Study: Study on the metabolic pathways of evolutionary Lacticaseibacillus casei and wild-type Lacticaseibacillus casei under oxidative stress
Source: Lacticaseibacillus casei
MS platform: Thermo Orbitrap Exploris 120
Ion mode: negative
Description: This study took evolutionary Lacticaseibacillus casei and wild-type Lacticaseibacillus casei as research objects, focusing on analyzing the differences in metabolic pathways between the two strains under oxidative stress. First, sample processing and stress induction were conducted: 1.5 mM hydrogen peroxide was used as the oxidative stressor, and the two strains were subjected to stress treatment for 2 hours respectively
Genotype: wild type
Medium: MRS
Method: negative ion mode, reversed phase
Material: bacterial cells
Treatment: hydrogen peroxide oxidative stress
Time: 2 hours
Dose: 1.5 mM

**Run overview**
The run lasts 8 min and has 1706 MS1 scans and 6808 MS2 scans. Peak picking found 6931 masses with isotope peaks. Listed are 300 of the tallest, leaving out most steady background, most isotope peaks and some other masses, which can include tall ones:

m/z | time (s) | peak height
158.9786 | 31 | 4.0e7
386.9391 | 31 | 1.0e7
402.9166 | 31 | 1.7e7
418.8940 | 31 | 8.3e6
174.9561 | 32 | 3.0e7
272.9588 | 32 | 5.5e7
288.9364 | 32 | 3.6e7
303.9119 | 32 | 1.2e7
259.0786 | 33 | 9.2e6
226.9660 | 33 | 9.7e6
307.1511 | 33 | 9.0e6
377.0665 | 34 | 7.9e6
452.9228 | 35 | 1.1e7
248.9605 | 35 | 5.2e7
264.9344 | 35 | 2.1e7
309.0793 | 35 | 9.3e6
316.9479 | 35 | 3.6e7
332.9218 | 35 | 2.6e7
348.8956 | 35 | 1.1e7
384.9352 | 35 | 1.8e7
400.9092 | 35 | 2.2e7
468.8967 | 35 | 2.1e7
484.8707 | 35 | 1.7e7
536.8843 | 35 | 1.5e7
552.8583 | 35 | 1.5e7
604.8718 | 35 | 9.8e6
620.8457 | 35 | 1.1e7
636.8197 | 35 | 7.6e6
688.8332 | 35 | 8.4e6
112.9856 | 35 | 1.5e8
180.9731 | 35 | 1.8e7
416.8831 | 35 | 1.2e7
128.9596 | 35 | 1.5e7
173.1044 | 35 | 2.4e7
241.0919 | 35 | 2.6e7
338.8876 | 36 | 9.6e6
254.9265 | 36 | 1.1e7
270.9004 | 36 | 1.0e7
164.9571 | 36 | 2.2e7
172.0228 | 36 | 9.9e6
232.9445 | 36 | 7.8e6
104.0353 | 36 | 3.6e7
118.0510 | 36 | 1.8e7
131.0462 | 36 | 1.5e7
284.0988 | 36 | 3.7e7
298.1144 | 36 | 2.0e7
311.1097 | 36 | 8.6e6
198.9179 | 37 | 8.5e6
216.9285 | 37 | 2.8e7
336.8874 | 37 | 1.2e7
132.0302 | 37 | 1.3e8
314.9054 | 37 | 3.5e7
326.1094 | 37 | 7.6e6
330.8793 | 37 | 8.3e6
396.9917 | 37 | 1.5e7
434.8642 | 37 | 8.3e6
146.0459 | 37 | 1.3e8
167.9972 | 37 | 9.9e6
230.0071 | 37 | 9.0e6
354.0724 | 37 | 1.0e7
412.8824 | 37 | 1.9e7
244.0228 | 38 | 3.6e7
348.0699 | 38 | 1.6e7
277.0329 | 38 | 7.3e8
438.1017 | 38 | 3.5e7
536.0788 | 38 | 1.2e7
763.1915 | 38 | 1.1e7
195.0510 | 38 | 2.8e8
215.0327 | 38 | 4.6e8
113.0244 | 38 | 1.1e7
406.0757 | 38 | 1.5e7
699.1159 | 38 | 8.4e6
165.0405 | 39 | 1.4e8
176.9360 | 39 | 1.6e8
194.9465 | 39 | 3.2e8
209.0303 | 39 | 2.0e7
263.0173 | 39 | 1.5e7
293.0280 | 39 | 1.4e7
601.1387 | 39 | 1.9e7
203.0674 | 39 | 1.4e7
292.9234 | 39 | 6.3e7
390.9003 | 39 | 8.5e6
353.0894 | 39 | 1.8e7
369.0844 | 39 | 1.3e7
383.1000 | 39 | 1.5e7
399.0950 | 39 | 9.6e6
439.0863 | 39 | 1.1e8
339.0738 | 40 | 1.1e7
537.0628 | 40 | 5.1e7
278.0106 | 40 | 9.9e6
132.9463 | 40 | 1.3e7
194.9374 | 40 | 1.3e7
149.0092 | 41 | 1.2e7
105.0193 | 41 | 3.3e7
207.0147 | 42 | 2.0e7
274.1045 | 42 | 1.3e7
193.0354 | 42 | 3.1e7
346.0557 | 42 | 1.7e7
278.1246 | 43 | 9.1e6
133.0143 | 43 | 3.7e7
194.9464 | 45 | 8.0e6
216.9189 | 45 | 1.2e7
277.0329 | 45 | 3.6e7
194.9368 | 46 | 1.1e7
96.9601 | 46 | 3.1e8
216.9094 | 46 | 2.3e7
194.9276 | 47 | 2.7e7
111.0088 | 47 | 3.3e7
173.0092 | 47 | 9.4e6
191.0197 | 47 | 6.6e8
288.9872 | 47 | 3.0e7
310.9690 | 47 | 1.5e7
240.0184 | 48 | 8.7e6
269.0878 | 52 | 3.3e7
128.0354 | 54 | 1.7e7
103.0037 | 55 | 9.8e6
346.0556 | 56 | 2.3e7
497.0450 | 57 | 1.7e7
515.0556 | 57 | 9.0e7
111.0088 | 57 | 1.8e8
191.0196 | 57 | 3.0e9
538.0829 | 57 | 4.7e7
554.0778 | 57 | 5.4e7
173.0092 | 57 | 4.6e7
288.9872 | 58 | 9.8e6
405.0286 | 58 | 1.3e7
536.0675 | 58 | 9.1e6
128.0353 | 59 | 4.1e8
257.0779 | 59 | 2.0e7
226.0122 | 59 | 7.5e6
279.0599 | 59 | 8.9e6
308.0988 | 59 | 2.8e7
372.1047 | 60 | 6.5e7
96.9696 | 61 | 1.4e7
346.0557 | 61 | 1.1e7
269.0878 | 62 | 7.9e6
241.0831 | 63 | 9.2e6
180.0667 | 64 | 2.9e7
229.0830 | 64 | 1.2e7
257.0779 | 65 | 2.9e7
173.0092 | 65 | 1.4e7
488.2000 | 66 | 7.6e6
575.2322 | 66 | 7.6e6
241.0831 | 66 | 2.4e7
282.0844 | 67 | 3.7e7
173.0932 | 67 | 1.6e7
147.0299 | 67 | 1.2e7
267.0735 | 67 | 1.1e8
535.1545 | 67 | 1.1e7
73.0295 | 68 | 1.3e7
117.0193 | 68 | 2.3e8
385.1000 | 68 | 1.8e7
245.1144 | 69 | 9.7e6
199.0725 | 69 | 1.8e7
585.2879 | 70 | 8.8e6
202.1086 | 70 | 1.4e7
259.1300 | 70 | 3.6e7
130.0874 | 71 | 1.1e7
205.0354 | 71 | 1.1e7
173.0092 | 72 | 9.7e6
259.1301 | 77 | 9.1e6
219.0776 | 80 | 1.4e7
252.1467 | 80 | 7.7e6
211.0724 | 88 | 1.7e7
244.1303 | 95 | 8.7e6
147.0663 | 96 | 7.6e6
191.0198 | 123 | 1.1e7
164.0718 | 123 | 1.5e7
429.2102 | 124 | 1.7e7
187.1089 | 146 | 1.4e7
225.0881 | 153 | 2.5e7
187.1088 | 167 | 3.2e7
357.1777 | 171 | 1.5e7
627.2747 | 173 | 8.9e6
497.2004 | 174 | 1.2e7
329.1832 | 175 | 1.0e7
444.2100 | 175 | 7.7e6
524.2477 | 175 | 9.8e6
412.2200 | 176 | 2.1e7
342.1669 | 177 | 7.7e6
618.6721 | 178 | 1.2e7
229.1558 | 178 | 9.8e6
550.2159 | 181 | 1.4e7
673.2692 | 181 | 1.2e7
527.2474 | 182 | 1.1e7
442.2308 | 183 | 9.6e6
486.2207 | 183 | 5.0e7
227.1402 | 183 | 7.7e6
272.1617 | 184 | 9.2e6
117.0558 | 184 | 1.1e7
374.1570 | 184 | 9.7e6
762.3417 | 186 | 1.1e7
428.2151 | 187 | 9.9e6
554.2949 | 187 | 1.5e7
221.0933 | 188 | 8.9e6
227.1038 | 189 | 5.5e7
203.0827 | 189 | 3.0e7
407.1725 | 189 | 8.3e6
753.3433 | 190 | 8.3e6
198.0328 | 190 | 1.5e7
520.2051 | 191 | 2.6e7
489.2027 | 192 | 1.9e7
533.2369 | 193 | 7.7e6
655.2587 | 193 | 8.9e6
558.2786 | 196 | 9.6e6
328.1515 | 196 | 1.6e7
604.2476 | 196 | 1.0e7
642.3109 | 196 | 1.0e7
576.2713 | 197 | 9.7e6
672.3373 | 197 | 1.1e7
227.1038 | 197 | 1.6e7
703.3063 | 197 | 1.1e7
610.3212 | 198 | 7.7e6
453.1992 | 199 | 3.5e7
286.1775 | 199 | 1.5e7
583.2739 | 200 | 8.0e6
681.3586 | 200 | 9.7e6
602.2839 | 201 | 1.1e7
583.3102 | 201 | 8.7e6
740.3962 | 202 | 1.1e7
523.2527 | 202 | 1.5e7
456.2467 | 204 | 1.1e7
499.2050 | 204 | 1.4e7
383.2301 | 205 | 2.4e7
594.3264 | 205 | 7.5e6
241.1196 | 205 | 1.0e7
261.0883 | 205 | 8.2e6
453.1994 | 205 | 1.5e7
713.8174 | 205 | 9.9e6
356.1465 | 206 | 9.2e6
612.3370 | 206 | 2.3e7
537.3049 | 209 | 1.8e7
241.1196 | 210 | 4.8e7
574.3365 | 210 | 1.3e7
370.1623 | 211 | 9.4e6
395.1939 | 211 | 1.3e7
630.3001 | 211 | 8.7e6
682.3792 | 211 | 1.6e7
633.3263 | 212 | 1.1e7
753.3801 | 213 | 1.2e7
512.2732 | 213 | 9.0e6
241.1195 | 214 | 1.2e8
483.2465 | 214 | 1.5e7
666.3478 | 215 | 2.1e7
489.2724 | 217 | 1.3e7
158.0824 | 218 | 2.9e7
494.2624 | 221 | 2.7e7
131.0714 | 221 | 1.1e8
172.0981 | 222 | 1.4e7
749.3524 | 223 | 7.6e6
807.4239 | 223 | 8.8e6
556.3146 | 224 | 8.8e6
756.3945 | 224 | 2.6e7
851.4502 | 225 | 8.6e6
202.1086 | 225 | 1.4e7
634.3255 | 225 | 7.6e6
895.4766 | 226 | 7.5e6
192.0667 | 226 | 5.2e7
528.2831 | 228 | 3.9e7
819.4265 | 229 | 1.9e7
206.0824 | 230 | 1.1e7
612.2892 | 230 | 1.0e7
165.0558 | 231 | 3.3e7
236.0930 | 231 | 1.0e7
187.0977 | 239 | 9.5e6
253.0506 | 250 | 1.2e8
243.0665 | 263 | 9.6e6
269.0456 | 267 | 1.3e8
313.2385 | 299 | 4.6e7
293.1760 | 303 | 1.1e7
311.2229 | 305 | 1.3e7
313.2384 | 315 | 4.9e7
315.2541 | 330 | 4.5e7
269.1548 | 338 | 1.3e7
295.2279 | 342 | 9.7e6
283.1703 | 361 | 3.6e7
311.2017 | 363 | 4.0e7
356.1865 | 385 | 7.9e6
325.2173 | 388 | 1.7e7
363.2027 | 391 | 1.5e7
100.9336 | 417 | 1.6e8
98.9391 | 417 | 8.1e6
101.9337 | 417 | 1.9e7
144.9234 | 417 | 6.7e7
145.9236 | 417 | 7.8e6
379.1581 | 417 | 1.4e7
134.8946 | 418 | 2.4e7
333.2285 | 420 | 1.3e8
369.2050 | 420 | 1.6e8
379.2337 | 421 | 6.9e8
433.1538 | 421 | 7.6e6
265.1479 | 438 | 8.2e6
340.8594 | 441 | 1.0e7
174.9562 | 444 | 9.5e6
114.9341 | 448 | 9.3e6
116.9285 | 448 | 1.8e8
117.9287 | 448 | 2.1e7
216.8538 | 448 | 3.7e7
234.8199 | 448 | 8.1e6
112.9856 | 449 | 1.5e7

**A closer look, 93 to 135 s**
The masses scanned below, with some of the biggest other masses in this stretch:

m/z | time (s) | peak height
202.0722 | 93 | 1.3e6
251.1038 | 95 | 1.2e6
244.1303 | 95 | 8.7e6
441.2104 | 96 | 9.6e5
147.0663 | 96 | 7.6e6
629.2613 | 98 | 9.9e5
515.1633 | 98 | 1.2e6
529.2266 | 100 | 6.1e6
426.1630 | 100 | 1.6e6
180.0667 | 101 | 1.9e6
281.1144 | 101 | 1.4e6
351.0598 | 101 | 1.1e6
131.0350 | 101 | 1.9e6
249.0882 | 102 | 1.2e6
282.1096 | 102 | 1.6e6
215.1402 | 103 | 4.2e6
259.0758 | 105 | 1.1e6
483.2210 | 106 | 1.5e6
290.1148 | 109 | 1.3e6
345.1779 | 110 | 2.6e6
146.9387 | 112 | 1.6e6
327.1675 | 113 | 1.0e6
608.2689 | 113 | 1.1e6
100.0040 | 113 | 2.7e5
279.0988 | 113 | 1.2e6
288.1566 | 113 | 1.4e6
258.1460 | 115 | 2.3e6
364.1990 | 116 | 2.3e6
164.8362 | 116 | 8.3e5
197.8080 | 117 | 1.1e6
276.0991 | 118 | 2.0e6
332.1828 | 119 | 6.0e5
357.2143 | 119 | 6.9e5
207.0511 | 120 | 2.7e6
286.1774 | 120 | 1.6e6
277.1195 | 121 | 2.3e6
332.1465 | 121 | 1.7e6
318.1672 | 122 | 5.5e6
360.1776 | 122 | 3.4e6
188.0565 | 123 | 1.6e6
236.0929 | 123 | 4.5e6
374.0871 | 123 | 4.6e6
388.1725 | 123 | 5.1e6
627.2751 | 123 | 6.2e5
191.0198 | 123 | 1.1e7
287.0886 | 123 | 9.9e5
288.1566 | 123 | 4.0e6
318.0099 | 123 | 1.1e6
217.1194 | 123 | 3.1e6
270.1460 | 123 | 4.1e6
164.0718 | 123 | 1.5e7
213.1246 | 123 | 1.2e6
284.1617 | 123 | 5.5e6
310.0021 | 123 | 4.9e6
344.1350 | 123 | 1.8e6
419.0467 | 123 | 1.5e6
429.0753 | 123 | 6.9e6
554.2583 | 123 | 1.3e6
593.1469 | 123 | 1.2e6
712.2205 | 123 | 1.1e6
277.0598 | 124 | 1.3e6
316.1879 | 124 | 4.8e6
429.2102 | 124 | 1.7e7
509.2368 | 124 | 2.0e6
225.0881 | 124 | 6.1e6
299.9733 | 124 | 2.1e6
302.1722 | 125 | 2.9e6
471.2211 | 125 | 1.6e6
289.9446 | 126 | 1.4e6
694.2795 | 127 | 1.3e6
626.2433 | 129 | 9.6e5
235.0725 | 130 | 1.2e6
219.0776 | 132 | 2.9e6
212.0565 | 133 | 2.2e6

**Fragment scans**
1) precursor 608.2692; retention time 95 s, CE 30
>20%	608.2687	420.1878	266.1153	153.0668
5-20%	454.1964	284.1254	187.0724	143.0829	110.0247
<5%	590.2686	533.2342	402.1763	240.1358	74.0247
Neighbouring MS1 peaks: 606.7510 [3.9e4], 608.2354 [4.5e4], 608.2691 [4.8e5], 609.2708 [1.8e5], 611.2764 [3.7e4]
[M-H]- of C26H39N7O10; a weak lead is NCC(=O)N1CCCC1C(=O)N1CC(O)CC1C(=O)NCC(=O)N1CCCC1C(=O)N1CC(O)CC1C(=O)NCC(=O)O or something close to it. (p = 0.51).
Possible structures for C26H39N7O10 [M-H]- (probability):
- NCC(=O)N1CCCC1C(=O)N1CC(O)CC1C(=O)NCC(=O)N1CCCC1C(=O)N1CC(O)CC1C(=O)NCC(=O)O, p=35%
- O=C(O)CNC(=O)C1CC(O)CN1C(=O)C1CCCN1C(=O)CNC(=O)C1CC(O)CN1C(=O)CNC(=O)C1CCCN1 (in silico), p=4%
- other, p=61%
Peak formulas, by exact mass:
- 74.0247 C2H4NO2-
- 110.0247 C5H4NO2-
- 143.0829 C6H11N2O2-
- 153.0668 C7H9N2O2-
- 187.0724 C7H11N2O4-
- 240.1358 C11H18N3O3-
- 284.1254 C12H18N3O5-
- 402.1763 C18H28NO9-
- 608.2687 C26H38N7O10- precursor

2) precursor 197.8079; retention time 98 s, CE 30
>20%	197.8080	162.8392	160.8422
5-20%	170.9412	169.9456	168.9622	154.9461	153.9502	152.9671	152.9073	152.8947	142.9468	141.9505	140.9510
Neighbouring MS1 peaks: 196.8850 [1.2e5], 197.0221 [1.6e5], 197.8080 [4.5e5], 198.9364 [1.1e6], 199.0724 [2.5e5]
Reads as inorganic or metal-containing ion. (p = 0.80)

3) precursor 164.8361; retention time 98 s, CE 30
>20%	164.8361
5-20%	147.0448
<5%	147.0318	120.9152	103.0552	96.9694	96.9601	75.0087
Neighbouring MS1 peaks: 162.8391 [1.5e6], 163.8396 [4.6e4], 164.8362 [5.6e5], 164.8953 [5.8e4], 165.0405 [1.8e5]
No formula scored well. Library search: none.

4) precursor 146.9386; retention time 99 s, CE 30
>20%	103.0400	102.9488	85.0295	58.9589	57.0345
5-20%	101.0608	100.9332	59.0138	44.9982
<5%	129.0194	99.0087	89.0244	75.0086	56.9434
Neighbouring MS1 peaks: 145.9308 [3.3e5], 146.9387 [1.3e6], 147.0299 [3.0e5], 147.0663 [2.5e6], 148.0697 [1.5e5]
Probably not a sample metabolite as such: iron adduct ion, FeC2H3O4-. (p = 0.97) The spectrum may be mixed.

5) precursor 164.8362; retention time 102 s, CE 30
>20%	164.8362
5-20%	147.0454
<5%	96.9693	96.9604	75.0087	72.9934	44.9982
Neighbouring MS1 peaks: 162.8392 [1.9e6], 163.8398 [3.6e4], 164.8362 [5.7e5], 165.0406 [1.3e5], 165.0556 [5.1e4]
No formula scored well. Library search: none.

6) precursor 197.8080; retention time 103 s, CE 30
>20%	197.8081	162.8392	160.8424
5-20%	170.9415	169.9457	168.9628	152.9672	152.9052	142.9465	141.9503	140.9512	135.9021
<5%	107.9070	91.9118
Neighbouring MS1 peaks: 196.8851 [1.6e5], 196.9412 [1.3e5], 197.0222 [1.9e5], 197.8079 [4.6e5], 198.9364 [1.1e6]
Reads as inorganic or metal-containing ion. (p = 0.65)

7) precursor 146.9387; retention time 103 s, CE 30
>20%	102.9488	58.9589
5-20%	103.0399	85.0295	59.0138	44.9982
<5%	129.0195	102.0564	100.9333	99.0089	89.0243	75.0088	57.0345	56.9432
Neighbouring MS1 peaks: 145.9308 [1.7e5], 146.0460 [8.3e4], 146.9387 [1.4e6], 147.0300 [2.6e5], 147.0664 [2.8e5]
Probably not a sample metabolite as such: iron adduct ion, FeC2H3O4-. (p = 0.97)

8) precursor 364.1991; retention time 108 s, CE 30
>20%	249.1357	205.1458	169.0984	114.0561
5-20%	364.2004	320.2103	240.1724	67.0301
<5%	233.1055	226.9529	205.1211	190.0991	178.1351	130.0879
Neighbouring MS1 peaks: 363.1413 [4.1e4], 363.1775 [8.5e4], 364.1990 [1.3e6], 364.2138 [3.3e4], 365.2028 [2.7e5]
The ion is C17H26N5O4-. (p = 1.00).
Peak formulas, by exact mass:
- 67.0301 C3H3N2-
- 114.0561 C5H8NO2-
- 169.0984 C8H13N2O2-
- 178.1351 C10H16N3-
- 205.1458 C11H17N4-
- 240.1724 C12H22N3O2-
- 249.1357 C12H17N4O2-
- 364.2004 C17H26N5O4- precursor

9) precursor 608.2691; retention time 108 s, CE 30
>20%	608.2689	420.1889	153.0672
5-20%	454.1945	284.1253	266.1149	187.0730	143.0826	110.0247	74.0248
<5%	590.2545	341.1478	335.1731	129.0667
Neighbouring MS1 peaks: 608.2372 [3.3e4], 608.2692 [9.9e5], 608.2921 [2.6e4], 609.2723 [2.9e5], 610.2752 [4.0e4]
The ion is C26H38N7O10-. (p = 0.98).
Peak formulas, by exact mass:
- 74.0248 C2H4NO2-
- 110.0247 C5H4NO2-
- 129.0667 C5H9N2O2-
- 143.0826 C6H11N2O2-
- 153.0672 C7H9N2O2-
- 266.1149 C12H16N3O4-
- 284.1253 C12H18N3O5-
- 335.1731 C16H23N4O4-
- 454.1945 C19H28N5O8-
- 608.2689 C26H38N7O10- precursor

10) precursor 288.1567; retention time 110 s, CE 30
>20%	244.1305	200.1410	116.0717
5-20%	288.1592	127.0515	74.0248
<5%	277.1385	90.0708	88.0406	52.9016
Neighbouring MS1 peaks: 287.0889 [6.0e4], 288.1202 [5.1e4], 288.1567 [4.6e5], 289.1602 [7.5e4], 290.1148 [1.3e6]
Ion C12H22N3O5-, likely [M-H]- of C12H23N3O5; structure open. (p = 1.00).
Peak formulas, by exact mass:
- 74.0248 C2H4NO2-
- 116.0717 C5H10NO2-
- 127.0515 C5H7N2O2-
- 200.1410 C9H18N3O2- (loss of C3H4O3)
- 244.1305 C10H18N3O4- (loss of C2H4O)
- 288.1592 C12H22N3O5- precursor

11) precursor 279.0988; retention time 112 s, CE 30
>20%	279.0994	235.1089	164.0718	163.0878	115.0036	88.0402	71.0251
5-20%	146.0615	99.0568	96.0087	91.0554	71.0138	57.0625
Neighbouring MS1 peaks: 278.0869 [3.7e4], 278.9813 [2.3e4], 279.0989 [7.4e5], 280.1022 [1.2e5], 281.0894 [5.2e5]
The ion is C13H15N2O5-. (p = 1.00). Likely class: Carboxylic acids and derivatives.
Peak formulas, by exact mass:
- 71.0138 C3H3O2-
- 71.0251 C2H3N2O-
- 88.0402 C3H6NO2-
- 91.0554 C7H7-
- 96.0087 C4H2NO2-
- 99.0568 C4H7N2O-
- 115.0036 C4H3O4-
- 146.0615 C9H8NO-
- 163.0878 C9H11N2O-
- 164.0718 C9H10NO2-
- 235.1089 C12H15N2O3- (loss of CO2)
- 279.0994 C13H15N2O5- precursor

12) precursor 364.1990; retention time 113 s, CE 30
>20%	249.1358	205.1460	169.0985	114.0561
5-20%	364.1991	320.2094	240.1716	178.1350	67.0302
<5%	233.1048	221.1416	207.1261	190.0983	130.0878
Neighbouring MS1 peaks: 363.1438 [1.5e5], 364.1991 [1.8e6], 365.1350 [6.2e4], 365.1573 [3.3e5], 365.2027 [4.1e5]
The ion is C17H26N5O4-. (p = 1.00).
Peak formulas, by exact mass:
- 67.0302 C3H3N2-
- 114.0561 C5H8NO2-
- 169.0985 C8H13N2O2-
- 178.1350 C10H16N3-
- 205.1460 C11H17N4-
- 240.1716 C12H22N3O2-
- 249.1358 C12H17N4O2-
- 320.2094 C16H26N5O2- (loss of CO2)
- 364.1991 C17H26N5O4- precursor

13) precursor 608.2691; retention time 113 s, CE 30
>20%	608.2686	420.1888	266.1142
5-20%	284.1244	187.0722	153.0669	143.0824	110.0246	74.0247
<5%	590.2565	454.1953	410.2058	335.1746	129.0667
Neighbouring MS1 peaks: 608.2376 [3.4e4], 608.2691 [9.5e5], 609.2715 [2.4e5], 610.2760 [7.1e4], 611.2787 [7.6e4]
The ion is C26H38N7O10-. (p = 0.98).
Peak formulas, by exact mass:
- 74.0247 C2H4NO2-
- 110.0246 C5H4NO2-
- 129.0667 C5H9N2O2-
- 143.0824 C6H11N2O2-
- 153.0669 C7H9N2O2-
- 187.0722 C7H11N2O4-
- 266.1142 C12H16N3O4-
- 284.1244 C12H18N3O5-
- 454.1953 C19H28N5O8-
- 590.2565 C26H36N7O9- (loss of H2O)
- 608.2686 C26H38N7O10- precursor

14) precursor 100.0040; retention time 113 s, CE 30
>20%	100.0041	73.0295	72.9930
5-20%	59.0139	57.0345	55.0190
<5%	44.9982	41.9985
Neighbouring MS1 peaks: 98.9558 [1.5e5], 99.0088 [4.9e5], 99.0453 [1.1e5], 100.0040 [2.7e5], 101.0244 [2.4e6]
Ion C3H2NO3-, likely [M-H]- of C3H3NO3; structure open. (p = 0.99).
Possible structures for C3H3NO3 [M-H]- (probability):
- 2-cyano-2-hydroxyacetic acid, N#CC(O)C(=O)O (in silico), p=15%
- [C-]#[N+]C(O)C(=O)O (in silico), p=5%
- other, p=80%
Peak formulas, by exact mass:
- 41.9985 CNO- (loss of C2H2O2)
- 44.9982 CHO2- (loss of C2HNO)
- 72.9930 C2HO3- (loss of HCN)
- 100.0041 C3H2NO3- precursor

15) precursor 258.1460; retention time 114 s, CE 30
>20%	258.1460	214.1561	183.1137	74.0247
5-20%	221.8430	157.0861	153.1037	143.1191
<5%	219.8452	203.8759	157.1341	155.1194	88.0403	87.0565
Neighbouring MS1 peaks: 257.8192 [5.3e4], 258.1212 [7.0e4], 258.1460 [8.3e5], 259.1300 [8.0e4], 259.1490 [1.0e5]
The ion is C11H20N3O4-. (p = 1.00).
Peak formulas, by exact mass:
- 74.0247 C2H4NO2-
- 87.0565 C3H7N2O-
- 88.0403 C3H6NO2-
- 143.1191 C7H15N2O-
- 153.1037 C8H13N2O-
- 157.1341 C8H17N2O-
- 183.1137 C9H15N2O2- (loss of C2H5NO2)
- 214.1561 C10H20N3O2- (loss of CO2)
- 258.1460 C11H20N3O4- precursor

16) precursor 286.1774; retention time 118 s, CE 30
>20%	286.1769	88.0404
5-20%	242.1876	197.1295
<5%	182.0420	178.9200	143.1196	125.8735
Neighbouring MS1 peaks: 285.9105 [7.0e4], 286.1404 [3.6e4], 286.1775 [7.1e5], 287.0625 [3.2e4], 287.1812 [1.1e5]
The ion is C13H24N3O4-. (p = 1.00).
Peak formulas, by exact mass:
- 88.0404 C3H6NO2-
- 197.1295 C10H17N2O2- (loss of C3H7NO2)
- 242.1876 C12H24N3O2- (loss of CO2)
- 286.1769 C13H24N3O4- precursor

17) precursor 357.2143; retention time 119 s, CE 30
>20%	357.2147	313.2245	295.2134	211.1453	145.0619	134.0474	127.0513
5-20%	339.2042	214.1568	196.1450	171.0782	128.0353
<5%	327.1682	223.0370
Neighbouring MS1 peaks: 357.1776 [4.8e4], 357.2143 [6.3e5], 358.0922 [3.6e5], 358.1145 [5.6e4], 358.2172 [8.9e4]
The ion is C16H29N4O5-. (p = 1.00). Likely class: Polypeptides.
Peak formulas, by exact mass:
- 127.0513 C5H7N2O2-
- 128.0353 C5H6NO3-
- 145.0619 C5H9N2O3-
- 171.0782 C7H11N2O3-
- 196.1450 C10H18N3O-
- 211.1453 C11H19N2O2-
- 214.1568 C10H20N3O2-
- 295.2134 C15H27N4O2- (loss of CH2O3)
- 313.2245 C15H29N4O3- (loss of CO2)
- 327.1682 C14H23N4O5- (loss of C2H6)
- 339.2042 C16H27N4O4- (loss of H2O)
- 357.2147 C16H29N4O5- precursor

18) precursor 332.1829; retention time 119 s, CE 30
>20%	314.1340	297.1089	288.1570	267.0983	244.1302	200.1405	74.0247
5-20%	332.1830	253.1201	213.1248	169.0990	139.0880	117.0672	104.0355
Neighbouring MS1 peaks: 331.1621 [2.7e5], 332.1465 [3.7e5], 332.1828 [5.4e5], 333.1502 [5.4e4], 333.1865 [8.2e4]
The ion is C14H26N3O6-. (p = 1.00). Likely class: Polypeptides.
Peak formulas, by exact mass:
- 74.0247 C2H4NO2-
- 104.0355 C3H6NO3-
- 117.0672 C4H9N2O2-
- 139.0880 C7H11N2O-
- 169.0990 C8H13N2O2-
- 200.1405 C9H18N3O2-
- 213.1248 C10H17N2O3-
- 244.1302 C10H18N3O4- (loss of C4H8O2)
- 253.1201 C12H17N2O4-
- 288.1570 C12H22N3O5- (loss of C2H4O)
- 332.1830 C14H26N3O6- precursor

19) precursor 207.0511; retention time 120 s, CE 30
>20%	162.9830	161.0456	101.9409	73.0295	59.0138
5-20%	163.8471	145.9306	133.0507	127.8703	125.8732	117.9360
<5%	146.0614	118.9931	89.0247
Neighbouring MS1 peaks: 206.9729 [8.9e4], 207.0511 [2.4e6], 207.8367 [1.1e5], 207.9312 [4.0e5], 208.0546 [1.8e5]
The ion is C7H11O7-. (p = 1.00).
Peak formulas, by exact mass:
- 59.0138 C2H3O2-
- 73.0295 C3H5O2-
- 89.0247 C3H5O3-
- 133.0507 C5H9O4- (loss of C2H2O3)
- 161.0456 C6H9O5- (loss of CH2O2)

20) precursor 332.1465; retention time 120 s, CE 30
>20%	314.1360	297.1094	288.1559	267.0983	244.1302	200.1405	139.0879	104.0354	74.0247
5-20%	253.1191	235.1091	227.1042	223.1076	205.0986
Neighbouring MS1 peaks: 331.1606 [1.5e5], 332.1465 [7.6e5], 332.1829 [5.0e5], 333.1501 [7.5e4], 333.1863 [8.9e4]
Ion C13H22N3O7-, likely [M-H]- of C13H23N3O7; structure open. (p = 1.00).
Possible structures for C13H23N3O7 [M-H]- (probability):
- Asp-Leu-Ser, CC(C)CC(NC(=O)C(N)CC(=O)O)C(=O)NC(CO)C(=O)O, p=10%
- Asp-Ile-Ser, CCC(C)C(NC(=O)C(N)CC(=O)O)C(=O)NC(CO)C(=O)O, p=6%
- other, p=84%
Peak formulas, by exact mass:
- 74.0247 C2H4NO2-
- 104.0354 C3H6NO3-
- 139.0879 C7H11N2O-
- 200.1405 C9H18N3O2-
- 205.0986 C11H13N2O2-
- 227.1042 C10H15N2O4-
- 235.1091 C12H15N2O3-
- 244.1302 C10H18N3O4- (loss of C3H4O3)
- 253.1191 C12H17N2O4- (loss of CH5NO3)
- 267.0983 C12H15N2O5-
- 288.1559 C12H22N3O5- (loss of CO2)
- 297.1094 C13H17N2O6- (loss of H2O + NH3)
- 314.1360 C13H20N3O6- (loss of H2O)

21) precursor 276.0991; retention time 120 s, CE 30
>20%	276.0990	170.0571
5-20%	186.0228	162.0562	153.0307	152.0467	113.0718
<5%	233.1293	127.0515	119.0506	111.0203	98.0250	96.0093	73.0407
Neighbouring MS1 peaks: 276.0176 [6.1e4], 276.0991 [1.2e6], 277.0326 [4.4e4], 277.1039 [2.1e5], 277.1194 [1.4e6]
Ion C13H14N3O4-, likely [M-H]- of C13H15N3O4; structure open. (p = 0.90). Likely class: Carboxylic acids and derivatives.
Possible structures for C13H15N3O4 [M-H]- (probability):
- NC(=O)CC1NC(=O)C(Cc2ccc(O)cc2)NC1=O (in silico), p=18%
- O=C1CNC(=O)C(Cc2ccc(O)cc2)NC(=O)CN1 (in silico), p=3%
- other, p=79%
Peak formulas, by exact mass:
- 98.0250 C4H4NO2-
- 111.0203 C4H3N2O2-
- 113.0718 C5H9N2O-
- 152.0467 C6H6N3O2-
- 153.0307 C6H5N2O3-
- 162.0562 C9H8NO2-
- 170.0571 C6H8N3O3-
- 276.0990 C13H14N3O4- precursor

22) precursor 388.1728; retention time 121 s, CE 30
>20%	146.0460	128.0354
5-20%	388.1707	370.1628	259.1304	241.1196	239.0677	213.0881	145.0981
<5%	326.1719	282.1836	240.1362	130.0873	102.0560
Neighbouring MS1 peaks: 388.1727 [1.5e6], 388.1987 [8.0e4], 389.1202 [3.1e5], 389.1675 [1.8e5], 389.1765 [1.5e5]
Ion C16H26N3O8-, likely [M-H]- of C16H27N3O8; structure open. (p = 0.99).
Peak formulas, by exact mass:
- 128.0354 C5H6NO3-
- 130.0873 C6H12NO2-
- 145.0981 C6H13N2O2-
- 146.0460 C5H8NO4-
- 213.0881 C9H13N2O4-
- 239.0677 C10H11N2O5-
- 241.1196 C11H17N2O4-
- 259.1304 C11H19N2O5-
- 370.1628 C16H24N3O7- (loss of H2O)
- 388.1707 C16H26N3O8- precursor

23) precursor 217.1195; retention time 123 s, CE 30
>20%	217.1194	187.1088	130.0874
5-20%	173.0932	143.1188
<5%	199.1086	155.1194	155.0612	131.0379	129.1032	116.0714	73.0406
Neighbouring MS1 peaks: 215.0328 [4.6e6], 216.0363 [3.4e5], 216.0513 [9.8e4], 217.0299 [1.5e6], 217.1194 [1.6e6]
The ion is C9H17N2O4-. (p = 1.00). Likely class: Carboxylic acids and derivatives. Possibly formed in the source.
Peak formulas, by exact mass:
- 73.0406 C2H5N2O-
- 130.0874 C6H12NO2- (loss of C3H5NO2)
- 143.1188 C7H15N2O- (loss of C2H2O3)
- 173.0932 C7H13N2O3- (loss of C2H4O)
- 187.1088 C8H15N2O3- (loss of CH2O)
- 217.1194 C9H17N2O4- precursor

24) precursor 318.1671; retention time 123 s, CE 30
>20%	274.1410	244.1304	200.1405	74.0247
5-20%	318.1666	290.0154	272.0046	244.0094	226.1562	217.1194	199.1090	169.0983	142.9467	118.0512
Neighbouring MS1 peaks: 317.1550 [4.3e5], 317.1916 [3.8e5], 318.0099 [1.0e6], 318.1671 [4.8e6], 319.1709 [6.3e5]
The ion is C13H24N3O6-. (p = 1.00).
Peak formulas, by exact mass:
- 74.0247 C2H4NO2-
- 118.0512 C4H8NO3-
- 169.0983 C8H13N2O2-
- 199.1090 C9H15N2O3-
- 200.1405 C9H18N3O2-
- 217.1194 C9H17N2O4-
- 226.1562 C11H20N3O2- (loss of C2H4O4)
- 244.1304 C10H18N3O4- (loss of C3H6O2)
- 274.1410 C11H20N3O5- (loss of C2H4O)
- 318.1666 C13H24N3O6- precursor

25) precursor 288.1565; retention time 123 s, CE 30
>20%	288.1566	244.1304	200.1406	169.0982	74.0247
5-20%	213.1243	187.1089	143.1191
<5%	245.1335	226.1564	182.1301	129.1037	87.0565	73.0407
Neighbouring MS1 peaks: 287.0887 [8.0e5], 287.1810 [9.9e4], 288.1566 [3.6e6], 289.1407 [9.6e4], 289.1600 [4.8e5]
The ion is C12H22N3O5-. (p = 1.00).
Peak formulas, by exact mass:
- 74.0247 C2H4NO2-
- 143.1191 C7H15N2O-
- 169.0982 C8H13N2O2-
- 187.1089 C8H15N2O3-
- 200.1406 C9H18N3O2- (loss of C3H4O3)
- 213.1243 C10H17N2O3- (loss of C2H5NO2)
- 244.1304 C10H18N3O4- (loss of C2H4O)
- 288.1566 C12H22N3O5- precursor

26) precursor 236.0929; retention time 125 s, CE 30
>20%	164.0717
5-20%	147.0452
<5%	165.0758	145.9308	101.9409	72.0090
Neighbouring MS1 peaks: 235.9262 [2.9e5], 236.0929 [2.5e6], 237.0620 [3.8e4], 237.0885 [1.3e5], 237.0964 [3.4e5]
The ion is C12H14NO4-. (p = 1.00). Likely class: Carboxylic acids and derivatives.
Peak formulas, by exact mass:
- 72.0090 C2H2NO2-
- 147.0452 C9H7O2- (loss of C3H7NO2)
- 164.0717 C9H10NO2- (loss of C3H4O2)

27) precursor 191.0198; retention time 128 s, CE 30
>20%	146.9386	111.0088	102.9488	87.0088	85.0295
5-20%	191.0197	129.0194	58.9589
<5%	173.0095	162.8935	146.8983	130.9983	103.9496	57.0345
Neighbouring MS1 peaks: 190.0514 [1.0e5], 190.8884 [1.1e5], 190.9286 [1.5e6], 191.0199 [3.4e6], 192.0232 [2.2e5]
C6H8O7, seen as [M-H]-. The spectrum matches Citric acid, O=C(O)CC(O)(CC(=O)O)C(=O)O (MSI level 2). A positional isomer or stereoisomer could give the same spectrum. Belongs to Organic acids and derivatives > Carboxylic acids and derivatives.
Peak formulas, by exact mass:
- 57.0345 C3H5O-
- 85.0295 C4H5O2-
- 87.0088 C3H3O3-
- 111.0088 C5H3O3- (loss of CH4O4)
- 129.0194 C5H5O4- (loss of CH2O3)
- 173.0095 C6H5O6- (loss of H2O)
- 191.0197 C6H7O7- precursor

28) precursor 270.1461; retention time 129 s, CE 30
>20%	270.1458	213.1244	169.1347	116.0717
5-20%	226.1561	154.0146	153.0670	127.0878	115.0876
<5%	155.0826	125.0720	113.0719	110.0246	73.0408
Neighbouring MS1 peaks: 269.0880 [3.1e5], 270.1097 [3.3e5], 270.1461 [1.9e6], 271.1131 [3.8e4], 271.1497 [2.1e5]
The ion is C12H20N3O4-. (p = 1.00). Likely class: Polypeptides.
Peak formulas, by exact mass:
- 73.0408 C2H5N2O-
- 110.0246 C5H4NO2-
- 113.0719 C5H9N2O-
- 115.0876 C5H11N2O-
- 116.0717 C5H10NO2-
- 125.0720 C6H9N2O-
- 127.0878 C6H11N2O-
- 153.0670 C7H9N2O2-
- 154.0146 C6H4NO4-
- 155.0826 C7H11N2O2-
- 169.1347 C9H17N2O-
- 213.1244 C10H17N2O3- (loss of C2H3NO)
- 226.1561 C11H20N3O2- (loss of CO2)
- 270.1458 C12H20N3O4- precursor

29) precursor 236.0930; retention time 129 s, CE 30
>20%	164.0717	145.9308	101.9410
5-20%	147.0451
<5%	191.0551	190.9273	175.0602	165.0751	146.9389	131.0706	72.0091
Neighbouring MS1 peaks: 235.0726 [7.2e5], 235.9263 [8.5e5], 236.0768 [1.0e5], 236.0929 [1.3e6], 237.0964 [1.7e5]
Ion C12H14NO4-, likely [M-H]- of C12H15NO4; structure open. (p = 0.99). Likely class: Carboxylic acids and derivatives.
Possible structures for C12H15NO4 [M-H]- (probability):
- 2-(2-carboxyethylamino)-3-phenylpropanoic acid, O=C(O)CCNC(Cc1ccccc1)C(=O)O (in silico), p=14%
- 3-[(2S)-2-amino-3-phenylpropanoyl]oxypropanoic acid, NC(Cc1ccccc1)C(=O)OCCC(=O)O, p=5%
- 3-hydroxypropionyl phenylalanine, O=C(CCO)NC(Cc1ccccc1)C(=O)O, p=4%
- other, p=77%
Peak formulas, by exact mass:
- 147.0451 C9H7O2- (loss of C3H7NO2)
- 164.0717 C9H10NO2- (loss of C3H4O2)

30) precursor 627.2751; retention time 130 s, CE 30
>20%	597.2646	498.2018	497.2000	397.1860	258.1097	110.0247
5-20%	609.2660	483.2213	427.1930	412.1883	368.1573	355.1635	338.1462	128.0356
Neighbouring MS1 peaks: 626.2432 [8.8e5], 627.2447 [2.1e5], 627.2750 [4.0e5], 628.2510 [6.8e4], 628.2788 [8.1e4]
Ion C31H37F2N6O6-; neutral C31H38F2N6O6, RDBE 15; structure open.
Peak formulas, by exact mass:
- 110.0247 C5H4NO2-
- 338.1462 C14H20N5O5-
- 498.2018 C24H27FN6O5-•
- 597.2646 C30H35F2N6O5- (loss of CH2O)
- 609.2660 C31H35F2N6O5- (loss of H2O)

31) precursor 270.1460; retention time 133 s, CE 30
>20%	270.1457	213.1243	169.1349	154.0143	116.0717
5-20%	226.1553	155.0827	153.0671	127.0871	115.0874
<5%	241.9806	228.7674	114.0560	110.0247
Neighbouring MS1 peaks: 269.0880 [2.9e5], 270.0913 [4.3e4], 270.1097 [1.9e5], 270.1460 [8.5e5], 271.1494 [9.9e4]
The ion is C12H20N3O4-. (p = 1.00). Likely class: Polypeptides.
Peak formulas, by exact mass:
- 110.0247 C5H4NO2-
- 114.0560 C5H8NO2-
- 115.0874 C5H11N2O-
- 116.0717 C5H10NO2-
- 127.0871 C6H11N2O-
- 153.0671 C7H9N2O2-
- 154.0143 C6H4NO4-
- 155.0827 C7H11N2O2-
- 169.1349 C9H17N2O-
- 213.1243 C10H17N2O3- (loss of C2H3NO)
- 226.1553 C11H20N3O2- (loss of CO2)
- 270.1457 C12H20N3O4- precursor

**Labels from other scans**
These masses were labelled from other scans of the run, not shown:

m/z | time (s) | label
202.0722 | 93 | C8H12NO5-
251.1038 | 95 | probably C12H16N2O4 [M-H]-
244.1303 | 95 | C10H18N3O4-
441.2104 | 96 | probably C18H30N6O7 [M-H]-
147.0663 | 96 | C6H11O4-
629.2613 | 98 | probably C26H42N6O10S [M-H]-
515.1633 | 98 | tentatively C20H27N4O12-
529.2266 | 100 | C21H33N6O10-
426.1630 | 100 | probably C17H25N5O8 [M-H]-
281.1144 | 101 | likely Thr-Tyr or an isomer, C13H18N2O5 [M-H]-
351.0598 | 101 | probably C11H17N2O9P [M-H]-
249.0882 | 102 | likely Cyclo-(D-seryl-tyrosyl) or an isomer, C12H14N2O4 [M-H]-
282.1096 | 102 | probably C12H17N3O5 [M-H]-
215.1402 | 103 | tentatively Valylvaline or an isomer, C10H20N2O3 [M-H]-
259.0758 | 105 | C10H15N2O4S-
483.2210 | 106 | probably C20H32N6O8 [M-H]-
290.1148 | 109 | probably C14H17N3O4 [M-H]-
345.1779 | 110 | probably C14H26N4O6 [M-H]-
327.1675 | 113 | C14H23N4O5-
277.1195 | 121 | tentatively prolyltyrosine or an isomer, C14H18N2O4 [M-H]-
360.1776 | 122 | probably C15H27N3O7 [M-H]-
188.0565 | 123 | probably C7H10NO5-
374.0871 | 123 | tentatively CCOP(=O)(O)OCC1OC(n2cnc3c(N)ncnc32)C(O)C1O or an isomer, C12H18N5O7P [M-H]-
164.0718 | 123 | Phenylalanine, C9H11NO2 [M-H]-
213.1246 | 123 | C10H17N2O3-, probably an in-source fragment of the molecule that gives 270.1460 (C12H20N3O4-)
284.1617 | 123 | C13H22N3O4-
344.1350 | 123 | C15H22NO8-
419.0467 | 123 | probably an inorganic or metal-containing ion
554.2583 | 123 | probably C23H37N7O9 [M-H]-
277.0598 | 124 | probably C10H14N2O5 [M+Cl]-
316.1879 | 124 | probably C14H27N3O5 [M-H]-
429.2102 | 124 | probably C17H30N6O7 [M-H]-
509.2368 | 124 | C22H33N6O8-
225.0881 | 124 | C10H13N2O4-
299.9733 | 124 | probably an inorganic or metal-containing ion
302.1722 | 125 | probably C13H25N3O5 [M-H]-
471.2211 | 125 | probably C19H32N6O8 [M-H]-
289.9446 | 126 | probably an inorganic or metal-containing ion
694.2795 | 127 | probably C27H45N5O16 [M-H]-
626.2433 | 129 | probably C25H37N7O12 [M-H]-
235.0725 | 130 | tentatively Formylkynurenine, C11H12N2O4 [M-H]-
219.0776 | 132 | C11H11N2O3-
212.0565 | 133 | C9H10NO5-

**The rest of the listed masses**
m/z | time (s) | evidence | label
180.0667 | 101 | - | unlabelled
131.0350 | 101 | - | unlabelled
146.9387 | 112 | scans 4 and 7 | probably an iron adduct ion
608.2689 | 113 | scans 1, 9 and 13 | tentatively NCC(=O)N1CCCC1C(=O)N1CC(O)CC1C(=O)NCC(=O)N1CCCC1C(=O)N1CC(O)CC1C(=O)NCC(=O)O or an isomer, C26H39N7O10 [M-H]-
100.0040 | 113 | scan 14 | probably C3H3NO3 [M-H]-
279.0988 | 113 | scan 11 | C13H15N2O5-
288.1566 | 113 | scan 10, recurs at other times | probably C12H23N3O5 [M-H]- (perhaps background, or a peak's tail)
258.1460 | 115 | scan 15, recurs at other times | C11H20N3O4- (perhaps background, or a peak's tail)
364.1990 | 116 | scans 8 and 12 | C17H26N5O4-
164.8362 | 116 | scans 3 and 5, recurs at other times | unlabelled (perhaps background, or a peak's tail)
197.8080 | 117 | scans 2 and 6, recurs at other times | probably an inorganic or metal-containing ion (perhaps background, or a peak's tail)
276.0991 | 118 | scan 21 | probably C13H15N3O4 [M-H]-
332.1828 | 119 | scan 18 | C14H26N3O6-
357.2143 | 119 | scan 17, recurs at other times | C16H29N4O5- (perhaps background, or a peak's tail)
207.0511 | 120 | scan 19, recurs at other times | C7H11O7- (perhaps background, or a peak's tail)
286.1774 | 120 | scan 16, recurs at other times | C13H24N3O4- (perhaps background, or a peak's tail)
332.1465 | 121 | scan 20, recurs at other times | probably C13H23N3O7 [M-H]- (perhaps background, or a peak's tail)
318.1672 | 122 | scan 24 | C13H24N3O6-
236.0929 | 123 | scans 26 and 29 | probably C12H15NO4 [M-H]-
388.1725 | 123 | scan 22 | probably C16H27N3O8 [M-H]-
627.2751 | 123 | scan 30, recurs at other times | C31H37F2N6O6- (perhaps background, or a peak's tail)
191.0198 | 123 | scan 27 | putatively Citric acid, C6H8O7 [M-H]-
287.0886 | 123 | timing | probably [M+HCOO]- of the molecule that gives 277.0598 (C10H14N2O5)
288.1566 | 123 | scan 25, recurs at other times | C12H22N3O5- (perhaps background, or a peak's tail)
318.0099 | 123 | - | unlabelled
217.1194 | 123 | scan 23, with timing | C9H17N2O4-, probably an in-source fragment of the molecule that gives 318.1672 (C13H24N3O6-)
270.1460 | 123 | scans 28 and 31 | C12H20N3O4-
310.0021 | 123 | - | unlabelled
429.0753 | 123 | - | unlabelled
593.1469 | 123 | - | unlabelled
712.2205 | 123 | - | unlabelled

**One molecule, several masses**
- At 124 s, 2 masses probably come from one molecule, C10H14N2O5: 277.0598 [M+Cl]- and 287.0886 [M+HCOO]-.